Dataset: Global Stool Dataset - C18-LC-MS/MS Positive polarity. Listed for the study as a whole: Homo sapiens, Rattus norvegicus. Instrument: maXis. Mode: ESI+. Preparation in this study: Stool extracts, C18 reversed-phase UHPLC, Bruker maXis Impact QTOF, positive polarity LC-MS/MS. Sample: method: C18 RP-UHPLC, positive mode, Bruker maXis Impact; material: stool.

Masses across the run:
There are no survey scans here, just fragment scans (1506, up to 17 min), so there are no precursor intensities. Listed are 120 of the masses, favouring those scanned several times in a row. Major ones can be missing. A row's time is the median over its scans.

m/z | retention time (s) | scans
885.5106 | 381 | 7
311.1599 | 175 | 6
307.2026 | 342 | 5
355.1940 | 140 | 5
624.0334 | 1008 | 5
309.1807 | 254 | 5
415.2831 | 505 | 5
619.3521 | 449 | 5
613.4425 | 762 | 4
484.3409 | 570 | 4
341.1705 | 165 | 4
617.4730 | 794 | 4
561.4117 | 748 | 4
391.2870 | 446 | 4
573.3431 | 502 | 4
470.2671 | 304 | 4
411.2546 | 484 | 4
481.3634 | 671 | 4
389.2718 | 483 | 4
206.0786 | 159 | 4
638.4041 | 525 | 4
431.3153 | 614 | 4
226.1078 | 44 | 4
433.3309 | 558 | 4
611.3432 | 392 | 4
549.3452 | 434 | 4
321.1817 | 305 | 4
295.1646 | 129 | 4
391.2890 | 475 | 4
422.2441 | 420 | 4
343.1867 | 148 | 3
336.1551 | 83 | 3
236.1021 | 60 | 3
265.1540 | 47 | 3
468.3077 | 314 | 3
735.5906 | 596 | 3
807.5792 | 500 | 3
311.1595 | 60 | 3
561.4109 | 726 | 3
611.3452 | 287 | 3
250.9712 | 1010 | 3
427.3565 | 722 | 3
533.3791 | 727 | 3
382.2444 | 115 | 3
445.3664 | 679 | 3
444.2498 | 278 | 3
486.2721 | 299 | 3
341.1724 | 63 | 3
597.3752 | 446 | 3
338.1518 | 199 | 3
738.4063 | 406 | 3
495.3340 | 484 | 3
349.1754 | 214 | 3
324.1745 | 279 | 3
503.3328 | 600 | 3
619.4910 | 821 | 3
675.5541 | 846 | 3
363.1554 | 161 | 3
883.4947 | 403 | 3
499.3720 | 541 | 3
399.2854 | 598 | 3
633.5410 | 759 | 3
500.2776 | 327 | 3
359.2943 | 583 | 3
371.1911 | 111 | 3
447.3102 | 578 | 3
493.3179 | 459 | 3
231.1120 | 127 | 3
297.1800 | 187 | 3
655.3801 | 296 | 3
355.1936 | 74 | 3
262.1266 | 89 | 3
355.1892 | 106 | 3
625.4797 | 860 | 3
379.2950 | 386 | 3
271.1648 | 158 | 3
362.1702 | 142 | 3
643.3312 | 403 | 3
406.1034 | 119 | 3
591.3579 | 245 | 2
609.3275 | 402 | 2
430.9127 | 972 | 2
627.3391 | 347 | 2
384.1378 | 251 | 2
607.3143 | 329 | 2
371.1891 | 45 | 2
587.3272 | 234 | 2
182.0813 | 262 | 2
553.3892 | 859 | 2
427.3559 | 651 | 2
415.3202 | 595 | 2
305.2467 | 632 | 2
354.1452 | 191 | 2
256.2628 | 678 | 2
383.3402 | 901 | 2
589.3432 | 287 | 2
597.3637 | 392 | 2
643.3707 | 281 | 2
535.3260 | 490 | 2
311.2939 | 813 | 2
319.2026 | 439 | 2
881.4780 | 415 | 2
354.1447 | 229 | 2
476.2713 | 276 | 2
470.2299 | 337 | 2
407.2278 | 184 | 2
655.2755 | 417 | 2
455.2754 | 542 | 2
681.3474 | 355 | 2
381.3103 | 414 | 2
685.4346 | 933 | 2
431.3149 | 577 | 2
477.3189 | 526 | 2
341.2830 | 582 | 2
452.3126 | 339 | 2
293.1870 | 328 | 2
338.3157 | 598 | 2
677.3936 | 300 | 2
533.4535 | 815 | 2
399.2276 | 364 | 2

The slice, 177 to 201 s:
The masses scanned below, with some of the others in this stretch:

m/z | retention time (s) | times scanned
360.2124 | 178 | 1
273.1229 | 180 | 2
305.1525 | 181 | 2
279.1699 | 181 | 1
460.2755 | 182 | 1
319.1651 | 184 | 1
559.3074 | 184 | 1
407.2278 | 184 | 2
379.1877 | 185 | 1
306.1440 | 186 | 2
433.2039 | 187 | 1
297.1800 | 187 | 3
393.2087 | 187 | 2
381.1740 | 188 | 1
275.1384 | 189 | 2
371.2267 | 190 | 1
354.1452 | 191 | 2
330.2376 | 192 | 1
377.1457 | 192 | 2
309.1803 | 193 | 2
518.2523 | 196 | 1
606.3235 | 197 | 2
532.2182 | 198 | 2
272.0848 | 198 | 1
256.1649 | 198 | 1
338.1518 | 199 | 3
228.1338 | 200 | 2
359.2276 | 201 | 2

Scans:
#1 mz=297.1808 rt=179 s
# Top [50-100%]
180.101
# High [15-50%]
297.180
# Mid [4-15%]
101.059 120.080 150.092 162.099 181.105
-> Best ion formula, uncertain: C15H25N2O4+. A better scan would help confirm this. (p = 0.70).
Assigned peaks: 297.180 C15H25N2O4+ precursor; 150.092 C9H12NO+ (C6H13NO3 lost); 120.080 C8H10N+ (C7H15NO4 lost); 101.059 C5H9O2+ (C10H16N2O2 lost)

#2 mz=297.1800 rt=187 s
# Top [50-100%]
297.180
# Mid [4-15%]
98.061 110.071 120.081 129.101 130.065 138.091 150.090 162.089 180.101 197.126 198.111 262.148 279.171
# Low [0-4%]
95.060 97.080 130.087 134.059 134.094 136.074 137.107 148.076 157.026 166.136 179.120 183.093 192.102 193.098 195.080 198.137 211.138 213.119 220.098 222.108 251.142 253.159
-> Likely formula C15H24N2O4 ([M+H]+, ion C15H25N2O4+). A better scan would help confirm this. (p = 0.72).
Assigned peaks: 297.180 C15H25N2O4+ precursor; 279.171 C15H23N2O3+ (H2O lost); 220.098 C12H14NO3+; 198.111 C10H16NO3+ (C5H9NO lost); 197.126 C10H17N2O2+ (C5H8O2 lost); 193.098 C10H13N2O2+ (C5H12O2 lost); 192.102 C11H14NO2+ (C4H11NO2 lost); 183.093 C12H11N2+; 150.090 C9H12NO+ (C6H13NO3 lost); 148.076 C9H10NO+ (C6H15NO3 lost); 138.091 C8H12NO+ (C7H13NO3 lost); 137.107 C8H13N2+ (C7H12O4 lost); 136.074 C8H10NO+ (C7H15NO3 lost); 134.059 C8H8NO+ (C7H17NO3 lost); 130.087 C6H12NO2+ (C9H13NO2 lost); 130.065 C9H8N+; 129.101 C6H13N2O+ (C9H12O3 lost); 120.081 C8H10N+ (C7H15NO4 lost); 98.061 C5H8NO+ (C10H17NO3 lost); 95.060 C5H7N2+

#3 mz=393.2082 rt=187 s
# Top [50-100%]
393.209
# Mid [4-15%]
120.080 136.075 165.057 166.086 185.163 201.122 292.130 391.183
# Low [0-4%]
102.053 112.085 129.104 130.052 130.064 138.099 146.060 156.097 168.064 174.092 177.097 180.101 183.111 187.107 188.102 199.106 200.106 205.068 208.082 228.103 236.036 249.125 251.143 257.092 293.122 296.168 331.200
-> Low-mass fragments fit 129.104 C6H13N2O+, 102.053 C4H8NO2+. No confident formula. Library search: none.

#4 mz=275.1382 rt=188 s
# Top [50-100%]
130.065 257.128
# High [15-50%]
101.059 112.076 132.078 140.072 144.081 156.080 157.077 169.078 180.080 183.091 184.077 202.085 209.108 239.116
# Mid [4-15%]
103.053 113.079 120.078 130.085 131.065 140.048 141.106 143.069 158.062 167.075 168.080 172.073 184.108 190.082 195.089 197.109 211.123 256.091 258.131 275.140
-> Best ion formula, uncertain: C15H19N2O3+. (p = 0.83).
Assigned peaks: 275.140 C15H19N2O3+ precursor; 257.128 C15H17N2O2+ (H2O lost); 239.116 C15H15N2O+ (2 H2O lost); 211.123 C14H15N2+ (CH2O2 + H2O lost); 209.108 C14H13N2+; 202.085 C12H12NO2+ (C3H7NO lost); 197.109 C13H13N2+ (C2H6O3 lost); 184.077 C12H10NO+ (C3H9NO2 lost); 183.091 C12H11N2+ (C3H8O3 lost); 180.080 C13H10N+; 168.080 C12H10N+ (C3H9NO3 lost); 157.077 C10H9N2+ (C5H10O3 lost); 156.080 C11H10N+ (C4H9NO3 lost); 144.081 C10H10N+ (C5H9NO3 lost); 143.069 C7H11O3+ (C8H8N2 lost); 140.048 C10H6N+ (C5H13NO3 lost); 130.085 C6H12NO2+ (C9H7NO lost); 130.065 C9H8N+ (C6H11NO3 lost); 112.076 C6H10NO+ (C9H9NO2 lost); 103.053 C8H7+ (C7H12N2O3 lost); 101.059 C5H9O2+ (C10H10N2O lost)

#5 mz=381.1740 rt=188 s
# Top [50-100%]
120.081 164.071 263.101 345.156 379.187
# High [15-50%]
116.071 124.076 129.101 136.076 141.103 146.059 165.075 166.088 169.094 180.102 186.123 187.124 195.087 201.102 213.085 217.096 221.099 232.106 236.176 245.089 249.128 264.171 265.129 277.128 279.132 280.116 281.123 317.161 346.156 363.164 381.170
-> Losses from the precursor: H2O to 363.164. Low-mass fragments fit 141.103 C7H13N2O+, 120.081 C8H10N+, 116.071 C5H10NO2+. No confident formula. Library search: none.

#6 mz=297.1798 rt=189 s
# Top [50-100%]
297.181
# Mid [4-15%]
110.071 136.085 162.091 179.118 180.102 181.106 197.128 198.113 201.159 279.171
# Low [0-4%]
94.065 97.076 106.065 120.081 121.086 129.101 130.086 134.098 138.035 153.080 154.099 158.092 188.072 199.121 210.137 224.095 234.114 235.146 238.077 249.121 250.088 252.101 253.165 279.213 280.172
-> Likely formula C15H24N2O4 ([M+H]+, ion C15H25N2O4+). A better scan would help confirm this. (p = 0.74).
Assigned peaks: 297.181 C15H25N2O4+ precursor; 279.171 C15H23N2O3+ (H2O lost); 249.121 C13H17N2O3+; 235.146 C13H19N2O2+ (C2H6O2 lost); 234.114 C13H16NO3+; 201.159 C10H21N2O2+ (C5H4O2 lost); 199.121 C13H15N2+; 198.113 C10H16NO3+ (C5H9NO lost); 197.128 C10H17N2O2+ (C5H8O2 lost); 179.118 C10H15N2O+ (C5H10O3 lost); 162.091 C10H12NO+ (C5H13NO3 lost); 134.098 C9H12N+ (C6H13NO4 lost); 130.086 C6H12NO2+ (C9H13NO2 lost); 129.101 C6H13N2O+ (C9H12O3 lost); 121.086 C5H13O3+ (C10H12N2O lost); 120.081 C8H10N+ (C7H15NO4 lost); 106.065 C7H8N+ (C8H17NO4 lost); 97.076 C5H9N2+; 94.065 C6H8N+

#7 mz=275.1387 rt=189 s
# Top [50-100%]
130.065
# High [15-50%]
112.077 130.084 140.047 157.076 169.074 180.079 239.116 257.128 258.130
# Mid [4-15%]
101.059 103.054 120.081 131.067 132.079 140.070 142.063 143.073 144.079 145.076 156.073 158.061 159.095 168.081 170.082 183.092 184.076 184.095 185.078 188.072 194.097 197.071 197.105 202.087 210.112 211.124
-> Best ion formula, uncertain: C15H19N2O3+. (p = 0.55).
Assigned peaks: 257.128 C15H17N2O2+ (H2O lost); 239.116 C15H15N2O+ (2 H2O lost); 211.124 C14H15N2+ (CH2O2 + H2O lost); 210.112 C11H16NO3+ (C4H3N lost); 202.087 C12H12NO2+ (C3H7NO lost); 197.105 C13H13N2+ (C2H6O3 lost); 197.071 C12H9N2O+; 194.097 C14H12N+; 184.095 C9H14NO3+ (C6H5N lost); 184.076 C12H10NO+ (C3H9NO2 lost); 183.092 C12H11N2+ (C3H8O3 lost); 180.079 C13H10N+; 170.082 C8H12NO3+ (C7H7N lost); 169.074 C11H9N2+ (C4H10O3 lost); 168.081 C12H10N+ (C3H9NO3 lost); 158.061 C10H8NO+ (C5H11NO2 lost); 157.076 C10H9N2+ (C5H10O3 lost); 145.076 C9H9N2+ (C6H10O3 lost); 144.079 C10H10N+ (C5H9NO3 lost); 140.070 C7H10NO2+ (C8H9NO lost); 130.065 C9H8N+ (C6H11NO3 lost); 120.081 C8H10N+ (C7H9NO3 lost); 112.077 C6H10NO+ (C9H9NO2 lost); 103.054 C8H7+ (C7H12N2O3 lost); 101.059 C5H9O2+ (C10H10N2O lost)

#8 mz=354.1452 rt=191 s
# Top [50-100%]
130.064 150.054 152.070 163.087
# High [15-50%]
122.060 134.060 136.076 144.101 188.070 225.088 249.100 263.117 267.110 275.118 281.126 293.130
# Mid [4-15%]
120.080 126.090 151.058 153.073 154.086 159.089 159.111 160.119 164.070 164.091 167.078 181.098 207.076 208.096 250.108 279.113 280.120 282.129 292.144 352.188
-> Likely formula C19H19N3O4 ([M+H]+, ion C19H20N3O4+). (p = 0.83).
Structure candidates for C19H19N3O4 [M+H]+, most likely first: Cc1ncc(CO)c(C2NC(C(=O)O)Cc3c2[nH]c2ccccc32)c1O 0.46; Cc1ncc(CO)c(C=NC(Cc2c[nH]c3ccccc23)C(=O)O)c1O 0.09; O=C(O)C1=CC(=CC=NC(Cc2c[nH]c3ccccc23)C(=O)O)CCN1 0.03; something else 0.42
Assigned peaks: 293.130 C18H17N2O2+ (CH3NO2 lost); 292.144 C18H18N3O+ (CH2O3 lost); 281.126 C17H17N2O2+ (C2H3NO2 lost); 279.113 C17H15N2O2+ (C2H5NO2 lost); 275.118 C18H15N2O+ (CH5NO3 lost); 267.110 C16H15N2O2+ (C3H5NO2 lost); 263.117 C17H15N2O+ (C2H5NO3 lost); 250.108 C13H16NO4+ (C6H4N2 lost); 249.100 C16H13N2O+ (C3H7NO3 lost); 225.088 C10H13N2O4+ (C9H7N lost); 208.096 C11H14NO3+ (C8H6N2O lost); 207.076 C10H11N2O3+ (C9H9NO lost); 188.070 C11H10NO2+ (C8H10N2O2 lost); 181.098 C9H13N2O2+ (C10H7NO2 lost); 164.070 C9H10NO2+ (C10H10N2O2 lost); 163.087 C9H11N2O+ (C10H9NO3 lost); 154.086 C8H12NO2+; 152.070 C8H10NO2+; 150.054 C8H8NO2+; 144.101 C7H14NO2+; 136.076 C8H10NO+; 134.060 C8H8NO+; 130.064 C9H8N+; 126.090 C7H12NO+; 122.060 C7H8NO+; 120.080 C8H10N+

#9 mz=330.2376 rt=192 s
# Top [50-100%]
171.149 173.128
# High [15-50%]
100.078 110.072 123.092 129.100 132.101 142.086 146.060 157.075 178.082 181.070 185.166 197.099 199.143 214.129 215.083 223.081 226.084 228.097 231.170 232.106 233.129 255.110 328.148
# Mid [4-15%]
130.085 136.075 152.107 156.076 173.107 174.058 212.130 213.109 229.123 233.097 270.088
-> Likely formula C16H31N3O4 ([M+H]+, ion C16H32N3O4+). A better scan would help confirm this. (p = 0.71).
Structure candidates for C16H31N3O4 [M+H]+, most likely first: Val-Val-Ile, CCC(C)C(NC(=O)C(NC(=O)C(N)C(C)C)C(C)C)C(=O)O 0.32; something else 0.68
Assigned peaks: 231.170 C11H23N2O3+ (C5H9NO lost); 212.130 C11H18NO3+ (C5H14N2O lost); 199.143 C10H19N2O2+ (C6H13NO2 lost); 185.166 C10H21N2O+ (C6H11NO3 lost); 178.082 C5H12N3O4+ (C11H20 lost); 173.128 C8H17N2O2+ (C8H15NO2 lost); 173.107 C11H13N2+; 171.149 C9H19N2O+ (C7H13NO3 lost); 157.075 C10H9N2+; 156.076 C6H10N3O2+ (C10H22O2 lost); 152.107 C9H14NO+ (C7H18N2O3 lost); 146.060 C9H8NO+; 142.086 C7H12NO2+ (C9H20N2O2 lost); 136.075 C8H10NO+; 132.101 C6H14NO2+ (C10H18N2O2 lost); 130.085 C6H12NO2+; 123.092 C7H11N2+; 110.072 C5H8N3+

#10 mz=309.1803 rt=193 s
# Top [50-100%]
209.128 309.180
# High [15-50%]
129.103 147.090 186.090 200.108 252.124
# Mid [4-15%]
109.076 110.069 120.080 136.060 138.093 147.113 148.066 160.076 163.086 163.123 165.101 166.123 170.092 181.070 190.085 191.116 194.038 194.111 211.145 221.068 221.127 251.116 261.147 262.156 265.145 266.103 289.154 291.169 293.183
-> Formula C16H24N2O4 ([M+H]+), rings plus double bonds: 6. No structure assigned.
Assigned peaks: 309.180 C16H25N2O4+ precursor; 291.169 C16H23N2O3+ (H2O lost); 265.145 C15H21O4+ (CH4N2 lost); 252.124 C13H18NO4+ (C3H7N lost); 221.127 C12H17N2O2+ (C4H8O2 lost); 211.145 C11H19N2O2+ (C5H6O2 lost); 209.128 C11H17N2O2+ (C5H8O2 lost); 200.108 C13H14NO+; 191.116 C11H15N2O+ (C5H10O3 lost); 190.085 C11H12NO2+ (C5H13NO2 lost); 166.123 C10H16NO+ (C6H9NO3 lost); 165.101 C9H13N2O+ (C7H12O3 lost); 163.123 C10H15N2+ (C6H10O4 lost); 163.086 C9H11N2O+ (C7H14O3 lost); 160.076 C10H10NO+ (C6H15NO3 lost); 147.113 C6H15N2O2+ (C10H10O2 lost); 147.090 C9H11N2+ (C7H14O4 lost); 136.060 C4H10NO4+ (C12H15N lost); 129.103 C6H13N2O+ (C10H12O3 lost); 120.080 C8H10N+ (C8H15NO4 lost); 109.076 C6H9N2+

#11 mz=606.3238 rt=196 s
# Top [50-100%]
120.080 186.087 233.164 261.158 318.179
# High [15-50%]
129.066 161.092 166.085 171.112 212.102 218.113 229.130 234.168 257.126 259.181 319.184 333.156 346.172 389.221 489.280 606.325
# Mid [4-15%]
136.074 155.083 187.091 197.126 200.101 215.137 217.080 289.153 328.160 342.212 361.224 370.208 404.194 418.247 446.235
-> Likely formula C28H43N7O8 ([M+H]+, ion C28H44N7O8+). (p = 0.96). Class: Polypeptides.
Assigned peaks: 606.325 C28H44N7O8+ precursor; 489.280 C24H37N6O5+ (C4H7NO3 lost); 404.194 C19H26N5O5+; 328.160 C13H22N5O5+; 289.153 C16H21N2O3+; 259.181 C16H23N2O+; 233.164 C14H21N2O+; 229.130 C9H17N4O3+; 212.102 C9H14N3O3+; 186.087 C7H12N3O3+; 171.112 C8H15N2O2+; 166.085 C9H12NO2+; 161.092 C6H13N2O3+; 129.066 C5H9N2O2+; 120.080 C8H10N+

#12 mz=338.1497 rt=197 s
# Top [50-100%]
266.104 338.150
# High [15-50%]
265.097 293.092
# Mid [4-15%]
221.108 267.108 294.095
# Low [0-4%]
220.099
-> Neutral formula C19H19N3O3 ([M+H]+); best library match Zolpidem carboxylic acid, SMILES c1cc(C(=O)O)ccc1-c1nc2ccc(C)cn2c1CC(=O)N(C)C. Regioisomers cannot be ruled out by MS2. (Organoheterocyclic compounds > Azoles).
Assigned peaks: 338.150 C19H20N3O3+ precursor; 293.092 C17H13N2O3+ (C2H7N lost); 265.097 C16H13N2O2+ from *Cc1c(-c2ccc(C(=O)O)cc2)nc2ccc(C)cn12; 221.108 C15H13N2+ (C4H7NO3 lost)

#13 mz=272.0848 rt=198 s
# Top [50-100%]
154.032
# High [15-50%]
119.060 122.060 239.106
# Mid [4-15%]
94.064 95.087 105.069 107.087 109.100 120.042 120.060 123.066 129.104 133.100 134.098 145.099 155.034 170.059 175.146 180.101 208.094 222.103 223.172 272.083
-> Best ion formula, uncertain: C14H14N3OS+. (p = 0.58). Class: Benzimidazoles.
Structure candidates for C14H13N3OS [M+H]+, most likely first: Cc1c(CSc2nc3ccccc3[nH]2)[nH]ccc1=O 0.39; 2-[(4-methoxy-2-pyridinyl)methylsulfanyl]-1H-benzimidazole, COc1ccnc(CSc2nc3ccccc3[nH]2)c1 0.04; something else 0.57
Assigned peaks: 272.083 C14H14N3OS+ precursor; 222.103 C14H12N3+ (H2OS lost); 170.059 C11H8NO+ (C3H6N2S lost); 154.032 C7H8NOS+ (C7H6N2 lost); 122.060 C7H8NO+ (C7H6N2S lost); 119.060 C7H7N2+ (C7H7NOS lost); 105.069 C8H9+ (C6H5N3OS lost); 94.064 C6H8N+ (C8H6N2OS lost)

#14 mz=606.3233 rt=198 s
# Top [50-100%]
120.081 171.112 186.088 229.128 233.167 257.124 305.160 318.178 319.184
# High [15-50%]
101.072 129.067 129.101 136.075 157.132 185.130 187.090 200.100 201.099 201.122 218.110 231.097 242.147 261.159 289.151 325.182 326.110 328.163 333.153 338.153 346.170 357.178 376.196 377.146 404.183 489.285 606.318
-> Likely formula C28H43N7O8 ([M+H]+, ion C28H44N7O8+). (p = 0.91). Class: Polypeptides. A better scan would help confirm this.
Assigned peaks: 606.318 C28H44N7O8+ precursor; 377.146 C17H21N4O6+; 338.153 C12H24N3O8+; 261.159 C15H21N2O2+; 242.147 C6H20N5O5+; 201.122 C9H17N2O3+; 201.099 C7H13N4O3+; 186.088 C7H12N3O3+; 185.130 C9H17N2O2+; 171.112 C8H15N2O2+; 157.132 C8H17N2O+; 136.075 C8H10NO+; 129.067 C5H9N2O2+; 120.081 C8H10N+; 101.072 C4H9N2O+

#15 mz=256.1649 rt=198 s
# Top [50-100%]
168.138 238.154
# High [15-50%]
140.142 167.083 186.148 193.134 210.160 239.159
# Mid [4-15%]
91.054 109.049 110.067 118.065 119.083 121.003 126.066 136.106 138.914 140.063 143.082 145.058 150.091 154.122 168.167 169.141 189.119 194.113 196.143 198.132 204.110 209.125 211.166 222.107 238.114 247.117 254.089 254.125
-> Best ion formula, uncertain: C12H22N3O3+. (p = 0.53).
Assigned peaks: 238.154 C12H20N3O2+ (H2O lost); 210.160 C11H20N3O+ (CH2O2 lost); 196.143 C10H18N3O+ (C2H4O2 lost); 193.134 C11H17N2O+ (CH5NO2 lost); 186.148 C10H20NO2+ (C2H2N2O lost); 168.138 C10H18NO+ (C2H4N2O2 lost); 154.122 C9H16NO+ (C3H6N2O2 lost); 150.091 C9H12NO+ (C3H10N2O2 lost); 143.082 C6H11N2O2+ (C6H11NO lost); 140.142 C9H18N+ (C3H4N2O3 lost); 126.066 C5H8N3O+ (C7H14O2 lost); 119.083 C4H11N2O2+ (C8H11NO lost); 118.065 C8H8N+; 91.054 C7H7+ (C5H15N3O3 lost)

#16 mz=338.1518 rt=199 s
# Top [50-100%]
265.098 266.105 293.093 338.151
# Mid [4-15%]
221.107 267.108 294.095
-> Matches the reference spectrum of Zolpidem carboxylic acid. Formula C19H19N3O3, ion [M+H]+, structure c1(-c2ccc(C(=O)O)cc2)nc2ccc(C)cn2c1CC(=O)N(C)C. No standard was run, so an isomer is possible. Compound class: Organoheterocyclic compounds / Azoles.
Assigned peaks: 338.151 C19H20N3O3+ precursor; 293.093 C17H13N2O3+ (C2H7N lost); 265.098 C16H13N2O2+ from *Cc1c(-c2ccc(C(=O)O)cc2)nc2ccc(C)cn12; 221.107 C15H13N2+ (C4H7NO3 lost)

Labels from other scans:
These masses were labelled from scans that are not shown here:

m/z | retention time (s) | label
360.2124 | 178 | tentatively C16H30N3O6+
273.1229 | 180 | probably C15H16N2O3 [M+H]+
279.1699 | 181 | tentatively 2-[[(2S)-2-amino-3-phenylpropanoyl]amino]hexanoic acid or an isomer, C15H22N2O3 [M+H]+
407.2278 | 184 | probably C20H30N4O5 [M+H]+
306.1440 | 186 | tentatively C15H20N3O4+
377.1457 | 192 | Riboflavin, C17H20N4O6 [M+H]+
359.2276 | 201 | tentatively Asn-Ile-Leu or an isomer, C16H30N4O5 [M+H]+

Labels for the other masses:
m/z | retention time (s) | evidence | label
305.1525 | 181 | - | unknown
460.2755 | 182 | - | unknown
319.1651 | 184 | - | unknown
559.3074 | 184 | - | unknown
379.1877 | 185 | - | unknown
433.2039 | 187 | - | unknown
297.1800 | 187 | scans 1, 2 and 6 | probably C15H24N2O4 [M+H]+
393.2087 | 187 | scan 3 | unknown
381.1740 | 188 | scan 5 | unknown
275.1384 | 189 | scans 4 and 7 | tentatively C15H19N2O3+
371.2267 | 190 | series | probably a PEG-type polymer or detergent, one of a series with steps of C2H4O
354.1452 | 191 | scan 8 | probably C19H19N3O4 [M+H]+
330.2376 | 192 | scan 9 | probably C16H31N3O4 [M+H]+
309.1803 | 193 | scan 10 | probably C16H24N2O4 [M+H]+
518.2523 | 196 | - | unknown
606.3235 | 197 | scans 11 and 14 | probably C28H43N7O8 [M+H]+
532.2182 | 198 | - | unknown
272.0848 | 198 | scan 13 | tentatively C14H14N3OS+
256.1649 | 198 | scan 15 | tentatively C12H22N3O3+
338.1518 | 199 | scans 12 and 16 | putatively Zolpidem carboxylic acid, C19H19N3O3 [M+H]+
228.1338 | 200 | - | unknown